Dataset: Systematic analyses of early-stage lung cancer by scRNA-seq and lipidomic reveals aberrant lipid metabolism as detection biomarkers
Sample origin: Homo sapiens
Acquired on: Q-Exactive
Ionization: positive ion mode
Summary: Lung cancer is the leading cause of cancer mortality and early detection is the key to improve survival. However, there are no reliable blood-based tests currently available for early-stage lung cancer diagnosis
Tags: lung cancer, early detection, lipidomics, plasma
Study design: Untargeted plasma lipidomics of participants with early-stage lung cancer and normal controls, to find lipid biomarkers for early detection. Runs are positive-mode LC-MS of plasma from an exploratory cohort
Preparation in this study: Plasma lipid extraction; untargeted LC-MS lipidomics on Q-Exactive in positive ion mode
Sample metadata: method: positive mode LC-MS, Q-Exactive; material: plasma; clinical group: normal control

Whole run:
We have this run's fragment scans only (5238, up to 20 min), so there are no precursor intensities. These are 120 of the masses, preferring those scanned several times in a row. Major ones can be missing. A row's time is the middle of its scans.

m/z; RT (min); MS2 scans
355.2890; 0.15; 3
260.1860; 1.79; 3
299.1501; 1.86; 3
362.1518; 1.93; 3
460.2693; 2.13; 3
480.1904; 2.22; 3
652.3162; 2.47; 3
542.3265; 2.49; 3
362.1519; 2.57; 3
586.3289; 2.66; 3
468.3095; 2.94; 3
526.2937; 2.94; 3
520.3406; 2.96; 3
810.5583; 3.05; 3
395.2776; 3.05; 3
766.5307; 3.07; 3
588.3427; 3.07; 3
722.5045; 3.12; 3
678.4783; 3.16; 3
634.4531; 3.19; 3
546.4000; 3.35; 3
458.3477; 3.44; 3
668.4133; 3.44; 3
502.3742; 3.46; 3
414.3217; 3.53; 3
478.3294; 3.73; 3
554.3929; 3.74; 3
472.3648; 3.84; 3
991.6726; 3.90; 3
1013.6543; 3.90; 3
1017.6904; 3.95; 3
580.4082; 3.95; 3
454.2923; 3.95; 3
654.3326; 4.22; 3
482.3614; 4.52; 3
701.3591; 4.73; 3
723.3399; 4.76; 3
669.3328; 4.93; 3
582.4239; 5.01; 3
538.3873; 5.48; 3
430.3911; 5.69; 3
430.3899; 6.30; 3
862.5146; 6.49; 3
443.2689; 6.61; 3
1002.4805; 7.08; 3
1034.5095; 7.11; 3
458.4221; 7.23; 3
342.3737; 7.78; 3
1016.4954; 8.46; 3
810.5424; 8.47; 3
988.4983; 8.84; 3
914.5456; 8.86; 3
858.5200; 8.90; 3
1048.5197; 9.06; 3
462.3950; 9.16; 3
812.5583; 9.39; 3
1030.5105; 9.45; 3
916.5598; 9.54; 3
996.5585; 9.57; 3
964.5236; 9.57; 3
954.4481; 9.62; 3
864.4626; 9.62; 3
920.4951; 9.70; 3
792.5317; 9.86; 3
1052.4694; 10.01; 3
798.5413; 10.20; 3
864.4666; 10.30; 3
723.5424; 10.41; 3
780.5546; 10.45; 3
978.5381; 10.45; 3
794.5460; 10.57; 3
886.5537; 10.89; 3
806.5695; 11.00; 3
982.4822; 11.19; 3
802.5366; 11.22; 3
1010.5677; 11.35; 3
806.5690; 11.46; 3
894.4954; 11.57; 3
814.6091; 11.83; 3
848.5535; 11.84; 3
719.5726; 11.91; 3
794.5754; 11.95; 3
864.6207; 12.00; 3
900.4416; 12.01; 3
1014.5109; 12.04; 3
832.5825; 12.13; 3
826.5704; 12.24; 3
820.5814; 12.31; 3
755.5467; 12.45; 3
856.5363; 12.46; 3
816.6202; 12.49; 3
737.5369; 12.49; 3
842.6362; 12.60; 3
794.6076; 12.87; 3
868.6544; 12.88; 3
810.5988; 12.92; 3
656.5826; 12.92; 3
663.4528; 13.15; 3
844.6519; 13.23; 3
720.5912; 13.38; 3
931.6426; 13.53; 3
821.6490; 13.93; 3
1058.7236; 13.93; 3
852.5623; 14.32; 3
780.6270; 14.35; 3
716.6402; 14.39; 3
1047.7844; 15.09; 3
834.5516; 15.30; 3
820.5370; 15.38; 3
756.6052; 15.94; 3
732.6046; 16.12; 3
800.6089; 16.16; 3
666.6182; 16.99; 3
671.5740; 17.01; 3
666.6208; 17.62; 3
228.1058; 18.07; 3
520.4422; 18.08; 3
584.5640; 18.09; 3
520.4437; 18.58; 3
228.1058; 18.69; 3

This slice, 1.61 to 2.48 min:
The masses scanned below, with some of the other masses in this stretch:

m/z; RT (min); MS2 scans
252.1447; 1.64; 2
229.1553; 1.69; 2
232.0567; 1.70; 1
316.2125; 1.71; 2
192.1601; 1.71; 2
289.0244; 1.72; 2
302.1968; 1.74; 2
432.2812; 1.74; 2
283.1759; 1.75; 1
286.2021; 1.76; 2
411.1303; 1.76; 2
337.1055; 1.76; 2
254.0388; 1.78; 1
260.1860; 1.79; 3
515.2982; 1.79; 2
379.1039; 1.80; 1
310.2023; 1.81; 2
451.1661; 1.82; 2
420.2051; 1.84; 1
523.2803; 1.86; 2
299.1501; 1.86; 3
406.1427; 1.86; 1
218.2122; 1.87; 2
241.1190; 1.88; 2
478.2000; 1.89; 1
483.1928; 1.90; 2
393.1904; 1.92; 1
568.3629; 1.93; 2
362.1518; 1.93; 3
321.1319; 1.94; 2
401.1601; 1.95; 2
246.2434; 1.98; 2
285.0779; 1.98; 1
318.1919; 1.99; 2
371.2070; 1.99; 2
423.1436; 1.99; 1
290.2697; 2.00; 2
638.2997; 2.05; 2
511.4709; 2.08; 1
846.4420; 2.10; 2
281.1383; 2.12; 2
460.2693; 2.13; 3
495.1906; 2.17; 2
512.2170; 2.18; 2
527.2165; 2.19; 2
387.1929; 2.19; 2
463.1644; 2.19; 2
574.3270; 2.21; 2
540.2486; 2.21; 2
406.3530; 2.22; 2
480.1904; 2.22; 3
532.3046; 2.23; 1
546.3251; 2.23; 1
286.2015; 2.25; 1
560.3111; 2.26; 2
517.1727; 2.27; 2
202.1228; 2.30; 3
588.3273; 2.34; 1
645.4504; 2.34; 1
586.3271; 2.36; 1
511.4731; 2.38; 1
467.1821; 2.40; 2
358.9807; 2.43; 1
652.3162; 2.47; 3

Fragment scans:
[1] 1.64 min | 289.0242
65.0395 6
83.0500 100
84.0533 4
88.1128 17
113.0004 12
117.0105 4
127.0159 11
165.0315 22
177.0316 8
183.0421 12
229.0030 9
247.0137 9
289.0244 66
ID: [M+H]+ of C7H14O8P2; a weak lead is COP1(=O)OCC2(CO1)COP(=O)(OC)OC2 or something close to it. Confidence 0.52.
Ranked candidates for C7H14O8P2 [M+H]+:
  0.40 COP1(=O)OCC2(CO1)COP(=O)(OC)OC2
  0.60 none of these
Fragment ions:
  m/z 65.0395 C5H5+
  m/z 83.0500 C5H7O+
  m/z 113.0004 CH6O4P+
  m/z 127.0159 C2H8O4P+
  m/z 165.0315 C5H10O4P+
  m/z 177.0316 C6H10O4P+
  m/z 183.0421 C5H12O5P+
  m/z 229.0030 C5H11O6P2+ (loss of C2H4O2)
  m/z 247.0137 C5H13O7P2+ (loss of C2H2O)
  m/z 289.0244 C7H15O8P2+ precursor

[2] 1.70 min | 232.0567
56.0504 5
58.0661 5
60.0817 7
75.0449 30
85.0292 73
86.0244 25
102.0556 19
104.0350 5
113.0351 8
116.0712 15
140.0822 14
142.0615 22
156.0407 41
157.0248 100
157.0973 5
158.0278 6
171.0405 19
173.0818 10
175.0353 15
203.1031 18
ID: Tentative composition C7H10N3O6+. Confidence 0.51.
Fragment ions:
  m/z 56.0504 C3H6N+
  m/z 58.0661 C3H8N+
  m/z 75.0449 C3H7O2+
  m/z 85.0292 C4H5O2+
  m/z 86.0244 C3H4NO2+
  m/z 102.0556 C4H8NO2+
  m/z 104.0350 C3H6NO3+
  m/z 113.0351 C4H5N2O2+
  m/z 116.0712 C5H10NO2+
  m/z 142.0615 C5H8N3O2+ (loss of C2H2O4)
  m/z 156.0407 C5H6N3O3+ (loss of C2H4O3)
  m/z 157.0248 C5H5N2O4+ (loss of C2H5NO2)
  m/z 171.0405 C6H7N2O4+ (loss of CH3NO2)
  m/z 175.0353 C5H7N2O5+ (loss of C2H3NO)

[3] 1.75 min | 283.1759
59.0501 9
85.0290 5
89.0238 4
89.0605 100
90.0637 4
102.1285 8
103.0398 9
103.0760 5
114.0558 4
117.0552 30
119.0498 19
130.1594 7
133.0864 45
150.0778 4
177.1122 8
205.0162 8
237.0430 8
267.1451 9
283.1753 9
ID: Tentatively Hexaethylene glycol, OCCOCCOCCOCCOCCOCCO (C12H26O7, [M+H]+). Confidence 0.56.
Ranked candidates for C12H26O7 [M+H]+:
  0.56 Hexaethylene glycol, OCCOCCOCCOCCOCCOCCO
  0.44 none of these
Fragment ions:
  m/z 59.0501 C3H7O+
  m/z 85.0290 C4H5O2+
  m/z 89.0238 C3H5O3+
  m/z 89.0605 C4H9O2+
  m/z 103.0398 C4H7O3+
  m/z 103.0760 C5H11O2+
  m/z 117.0552 C5H9O3+
  m/z 119.0498 C8H7O+
  m/z 133.0864 C6H13O3+
  m/z 177.1122 C8H17O4+
  m/z 267.1451 C11H23O7+ (loss of CH4)
  m/z 283.1753 C12H27O7+ precursor

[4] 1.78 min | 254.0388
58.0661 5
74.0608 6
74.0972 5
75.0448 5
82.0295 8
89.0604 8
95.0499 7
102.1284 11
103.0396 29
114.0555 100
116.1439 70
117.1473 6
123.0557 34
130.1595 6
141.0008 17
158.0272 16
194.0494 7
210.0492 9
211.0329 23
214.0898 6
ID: Neutral losses: HNCO to 211.0329. Fragments with one fitting formula: 103.0396 C4H7O3+, 74.0608 C3H8NO+.

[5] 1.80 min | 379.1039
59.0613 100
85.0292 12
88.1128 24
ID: Candidate ion formulas, none certain: C19H15N4O5+ 0.13. Fragments with one fitting formula: 88.1128 C5H14N+, 85.0292 C4H5O2+, 59.0613 C2H7N2+.

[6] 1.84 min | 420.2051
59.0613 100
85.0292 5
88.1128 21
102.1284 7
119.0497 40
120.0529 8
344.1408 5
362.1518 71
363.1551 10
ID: Fragments with one fitting formula: 102.1284 C6H16N+, 88.1128 C5H14N+, 59.0613 C2H7N2+.

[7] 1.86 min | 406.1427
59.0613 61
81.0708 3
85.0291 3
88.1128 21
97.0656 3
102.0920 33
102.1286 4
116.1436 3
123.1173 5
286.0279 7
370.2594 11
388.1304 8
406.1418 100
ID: Fragments with one fitting formula: 123.1173 C9H15+, 102.1286 C6H16N+, 88.1128 C5H14N+, 81.0708 C6H9+, 59.0613 C2H7N2+.

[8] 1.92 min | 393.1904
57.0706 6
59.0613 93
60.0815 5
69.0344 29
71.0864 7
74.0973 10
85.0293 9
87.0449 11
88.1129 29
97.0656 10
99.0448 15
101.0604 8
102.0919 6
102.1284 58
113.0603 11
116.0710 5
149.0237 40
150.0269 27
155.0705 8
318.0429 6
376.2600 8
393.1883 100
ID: Fragments with one fitting formula: 116.0710 C5H10NO2+, 102.1284 C6H16N+, 88.1129 C5H14N+, 87.0449 C4H7O2+, 85.0293 C4H5O2+, 74.0973 C4H12N+, 71.0864 C5H11+, 60.0815 C3H10N+, 59.0613 C2H7N2+, 57.0706 C4H9+.

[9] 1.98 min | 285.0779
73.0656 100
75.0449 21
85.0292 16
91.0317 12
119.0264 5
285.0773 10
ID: Fragments with one fitting formula: 85.0292 C4H5O2+, 75.0449 C3H7O2+.

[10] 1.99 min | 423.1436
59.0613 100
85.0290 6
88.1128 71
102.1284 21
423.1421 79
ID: Tentative composition C22H24NaO7+. Another ion of the same compound would help confirm this. Some main peaks are unassigned, so the spectrum may be mixed.

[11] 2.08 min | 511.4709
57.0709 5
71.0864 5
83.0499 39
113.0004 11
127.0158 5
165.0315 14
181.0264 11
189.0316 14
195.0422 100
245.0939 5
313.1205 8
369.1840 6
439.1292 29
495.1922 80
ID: The ion is C32H63O4+. This scan alone may not settle the call.

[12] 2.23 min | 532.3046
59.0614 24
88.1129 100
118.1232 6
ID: Fragments with one fitting formula: 118.1232 C6H16NO+, 88.1129 C5H14N+, 59.0614 C2H7N2+.

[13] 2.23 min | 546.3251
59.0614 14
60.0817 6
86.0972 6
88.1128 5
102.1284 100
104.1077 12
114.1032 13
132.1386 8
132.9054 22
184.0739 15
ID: Fragments with one fitting formula: 132.1386 C7H18NO+, 104.1077 C5H14NO+, 102.1284 C6H16N+, 88.1128 C5H14N+, 86.0972 C5H12N+, 60.0817 C3H10N+, 59.0614 C2H7N2+.

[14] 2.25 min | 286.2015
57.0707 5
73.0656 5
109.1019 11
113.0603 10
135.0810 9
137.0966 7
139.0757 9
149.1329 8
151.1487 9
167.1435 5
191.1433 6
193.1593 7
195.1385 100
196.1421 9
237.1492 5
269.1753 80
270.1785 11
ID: The ion is C15H28NO4+. Confidence 1.00.
Fragment ions:
  m/z 57.0707 C4H9+
  m/z 73.0656 C4H9O+
  m/z 109.1019 C8H13+
  m/z 113.0603 C6H9O2+
  m/z 135.0810 C9H11O+
  m/z 137.0966 C9H13O+
  m/z 139.0757 C8H11O2+
  m/z 149.1329 C11H17+
  m/z 151.1487 C11H19+
  m/z 167.1435 C11H19O+
  m/z 191.1433 C13H19O+
  m/z 193.1593 C13H21O+ (loss of C2H7NO3)
  m/z 195.1385 C12H19O2+ (loss of C3H9NO2)
  m/z 237.1492 C14H21O3+
  m/z 269.1753 C15H25O4+ (loss of NH3)

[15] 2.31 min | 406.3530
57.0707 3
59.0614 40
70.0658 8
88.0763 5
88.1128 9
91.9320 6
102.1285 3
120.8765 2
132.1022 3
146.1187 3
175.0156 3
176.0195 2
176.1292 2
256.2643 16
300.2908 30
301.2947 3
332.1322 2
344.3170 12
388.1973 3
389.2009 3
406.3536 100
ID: The ion is C22H48NO5+. Confidence 0.94.
Fragment ions:
  m/z 57.0707 C4H9+
  m/z 70.0658 C4H8N+
  m/z 88.0763 C4H10NO+
  m/z 88.1128 C5H14N+
  m/z 102.1285 C6H16N+
  m/z 132.1022 C6H14NO2+
  m/z 146.1187 C7H16NO2+
  m/z 176.1292 C8H18NO3+
  m/z 256.2643 C16H34NO+
  m/z 300.2908 C18H38NO2+
  m/z 344.3170 C20H42NO3+ (loss of C2H6O2)
  m/z 406.3536 C22H48NO5+ precursor

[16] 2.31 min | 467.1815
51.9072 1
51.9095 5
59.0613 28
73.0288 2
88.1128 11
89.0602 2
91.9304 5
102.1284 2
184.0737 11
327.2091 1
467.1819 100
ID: Candidate ion formulas, none certain: C25H27N2O7+ 0.13. Fragments with one fitting formula: 102.1284 C6H16N+, 89.0602 C4H9O2+, 88.1128 C5H14N+, 73.0288 C3H5O2+, 59.0613 C2H7N2+.

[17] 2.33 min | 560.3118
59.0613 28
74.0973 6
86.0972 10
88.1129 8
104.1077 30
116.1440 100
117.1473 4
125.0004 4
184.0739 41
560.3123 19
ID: Tentatively the lipid LPC 18:1 (C26H52NO7P, [M+K]+). Confidence 0.55.
Fragment ions:
  m/z 74.0973 C4H12N+
  m/z 86.0972 C5H12N+
  m/z 88.1129 C5H14N+
  m/z 104.1077 C5H14NO+
  m/z 116.1440 C7H18N+
  m/z 560.3123 C26H52KNO7P+ precursor

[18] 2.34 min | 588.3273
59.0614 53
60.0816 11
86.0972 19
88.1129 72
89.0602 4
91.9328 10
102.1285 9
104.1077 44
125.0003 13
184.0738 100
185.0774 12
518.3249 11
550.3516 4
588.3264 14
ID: Fragments with one fitting formula: 104.1077 C5H14NO+, 102.1285 C6H16N+, 88.1129 C5H14N+, 86.0972 C5H12N+, 60.0816 C3H10N+, 59.0614 C2H7N2+. Possible markers: 104.1077 (choline).

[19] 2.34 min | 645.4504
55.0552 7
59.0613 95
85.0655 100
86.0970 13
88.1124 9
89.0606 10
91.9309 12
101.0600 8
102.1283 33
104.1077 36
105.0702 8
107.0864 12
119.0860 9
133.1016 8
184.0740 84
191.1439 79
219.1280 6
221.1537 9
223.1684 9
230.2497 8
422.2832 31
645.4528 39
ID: Fragments with one fitting formula: 119.0860 C9H11+, 107.0864 C8H11+, 104.1077 C5H14NO+, 102.1283 C6H16N+, 89.0606 C4H9O2+, 88.1124 C5H14N+, 86.0970 C5H12N+, 59.0613 C2H7N2+, 55.0552 C4H7+. Possible markers: 104.1077 (choline).

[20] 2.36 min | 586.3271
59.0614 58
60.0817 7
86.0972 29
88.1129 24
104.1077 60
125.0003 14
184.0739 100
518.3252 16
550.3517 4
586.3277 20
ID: Fragments with one fitting formula: 104.1077 C5H14NO+, 88.1129 C5H14N+, 86.0972 C5H12N+, 60.0817 C3H10N+, 59.0614 C2H7N2+. Possible markers: 104.1077 (choline).

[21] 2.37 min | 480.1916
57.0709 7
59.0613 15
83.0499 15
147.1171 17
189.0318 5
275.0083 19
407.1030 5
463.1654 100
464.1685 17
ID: Tentative composition C20H36NO8P2+. Confidence 0.58.
Ranked candidates for C20H32O8P2 [M+NH4]+:
  0.11 COP1(=O)OCC2(CO1)COP(=O)(Oc1ccc(C(C)(C)C)cc1C(C)(C)C)OC2 (in silico)
  0.89 none of these
Fragment ions:
  m/z 57.0709 C4H9+
  m/z 83.0499 C5H7O+
  m/z 147.1171 C11H15+
  m/z 189.0318 C7H10O4P+
  m/z 275.0083 C6H13O8P2+
  m/z 407.1030 C16H25O8P2+ (loss of C4H11N)
  m/z 463.1654 C20H33O8P2+ (loss of NH3)

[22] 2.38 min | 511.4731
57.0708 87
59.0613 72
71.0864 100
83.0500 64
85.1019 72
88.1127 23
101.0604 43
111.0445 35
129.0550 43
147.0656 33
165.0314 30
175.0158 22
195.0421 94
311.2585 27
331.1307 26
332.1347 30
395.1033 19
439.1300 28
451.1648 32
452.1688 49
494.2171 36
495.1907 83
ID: Tentative composition C32H63O4+. Some main peaks are unassigned, so the spectrum may be mixed.

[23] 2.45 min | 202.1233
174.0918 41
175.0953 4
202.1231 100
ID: Tentatively 6-ethoxy-2,4-dimethylquinoline, CCOc1ccc2nc(C)cc(C)c2c1 (C13H15NO, [M+H]+). Confidence 0.67. Likely class: Quinolines and derivatives.
Ranked candidates for C13H15NO [M+H]+:
  0.67 6-ethoxy-2,4-dimethylquinoline, CCOc1ccc2nc(C)cc(C)c2c1
  0.33 none of these
Fragment ions:
  m/z 174.0918 C11H12NO+ (loss of C2H4)
  m/z 202.1231 C13H16NO+ precursor

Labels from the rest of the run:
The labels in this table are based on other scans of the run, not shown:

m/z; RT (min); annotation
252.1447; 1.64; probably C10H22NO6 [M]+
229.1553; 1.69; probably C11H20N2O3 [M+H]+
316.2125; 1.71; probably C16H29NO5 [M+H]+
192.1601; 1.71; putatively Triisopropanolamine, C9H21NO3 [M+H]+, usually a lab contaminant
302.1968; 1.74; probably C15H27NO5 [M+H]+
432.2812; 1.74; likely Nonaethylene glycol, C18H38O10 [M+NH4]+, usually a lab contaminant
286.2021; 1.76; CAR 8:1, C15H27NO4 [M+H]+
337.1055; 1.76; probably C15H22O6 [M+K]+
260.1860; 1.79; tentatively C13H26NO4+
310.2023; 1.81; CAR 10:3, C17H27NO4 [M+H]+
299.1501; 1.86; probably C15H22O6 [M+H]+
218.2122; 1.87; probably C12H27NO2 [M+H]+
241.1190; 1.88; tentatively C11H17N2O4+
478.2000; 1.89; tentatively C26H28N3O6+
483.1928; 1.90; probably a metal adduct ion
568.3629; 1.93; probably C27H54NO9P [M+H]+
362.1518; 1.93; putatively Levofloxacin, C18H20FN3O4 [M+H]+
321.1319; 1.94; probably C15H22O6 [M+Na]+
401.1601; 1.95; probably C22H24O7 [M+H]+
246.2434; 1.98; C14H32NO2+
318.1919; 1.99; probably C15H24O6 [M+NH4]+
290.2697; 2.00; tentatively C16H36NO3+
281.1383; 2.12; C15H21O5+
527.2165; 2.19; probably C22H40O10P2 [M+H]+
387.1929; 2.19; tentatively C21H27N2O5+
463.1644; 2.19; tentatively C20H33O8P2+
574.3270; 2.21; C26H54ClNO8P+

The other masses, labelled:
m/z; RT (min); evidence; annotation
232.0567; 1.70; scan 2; tentatively C7H10N3O6+
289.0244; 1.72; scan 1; tentatively COP1(=O)OCC2(CO1)COP(=O)(OC)OC2 or an isomer, C7H14O8P2 [M+H]+, usually a lab contaminant
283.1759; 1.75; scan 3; tentatively Hexaethylene glycol, C12H26O7 [M+H]+, usually a lab contaminant
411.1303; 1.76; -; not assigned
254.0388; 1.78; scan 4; not assigned
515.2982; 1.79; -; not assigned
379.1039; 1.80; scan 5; not assigned
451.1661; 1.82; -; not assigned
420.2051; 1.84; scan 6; not assigned
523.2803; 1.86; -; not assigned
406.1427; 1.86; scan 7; not assigned
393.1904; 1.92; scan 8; not assigned
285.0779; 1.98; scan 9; not assigned
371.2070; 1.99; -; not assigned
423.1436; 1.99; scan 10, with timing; probably [M+Na]+ of the molecule that gives 401.1601 (C22H24O7)
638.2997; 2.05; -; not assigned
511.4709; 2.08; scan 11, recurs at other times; probably C32H63O4+ (perhaps background, or a peak's tail)
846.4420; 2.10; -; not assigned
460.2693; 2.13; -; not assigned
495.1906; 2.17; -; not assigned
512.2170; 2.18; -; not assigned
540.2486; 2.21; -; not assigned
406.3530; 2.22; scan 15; C22H48NO5+
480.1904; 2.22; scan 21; tentatively C20H36NO8P2+
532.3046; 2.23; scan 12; not assigned
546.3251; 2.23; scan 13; not assigned
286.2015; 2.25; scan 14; C15H28NO4+
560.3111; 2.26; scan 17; tentatively LPC 18:1, C26H52NO7P [M+K]+
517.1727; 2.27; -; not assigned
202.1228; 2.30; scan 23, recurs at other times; tentatively 6-ethoxy-2,4-dimethylquinoline, C13H15NO [M+H]+ (perhaps background, or a peak's tail)
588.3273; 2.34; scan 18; not assigned
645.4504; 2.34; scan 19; not assigned
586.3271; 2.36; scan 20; not assigned
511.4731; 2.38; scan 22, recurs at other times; tentatively C32H63O4+ (the spectrum may be mixed) (perhaps background, or a peak's tail)
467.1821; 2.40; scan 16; not assigned
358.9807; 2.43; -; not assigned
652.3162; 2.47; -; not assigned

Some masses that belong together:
- At 1.95 min, 2 masses probably come from one molecule, C22H24O7: 401.1601 [M+H]+ and 423.1436 [M+Na]+.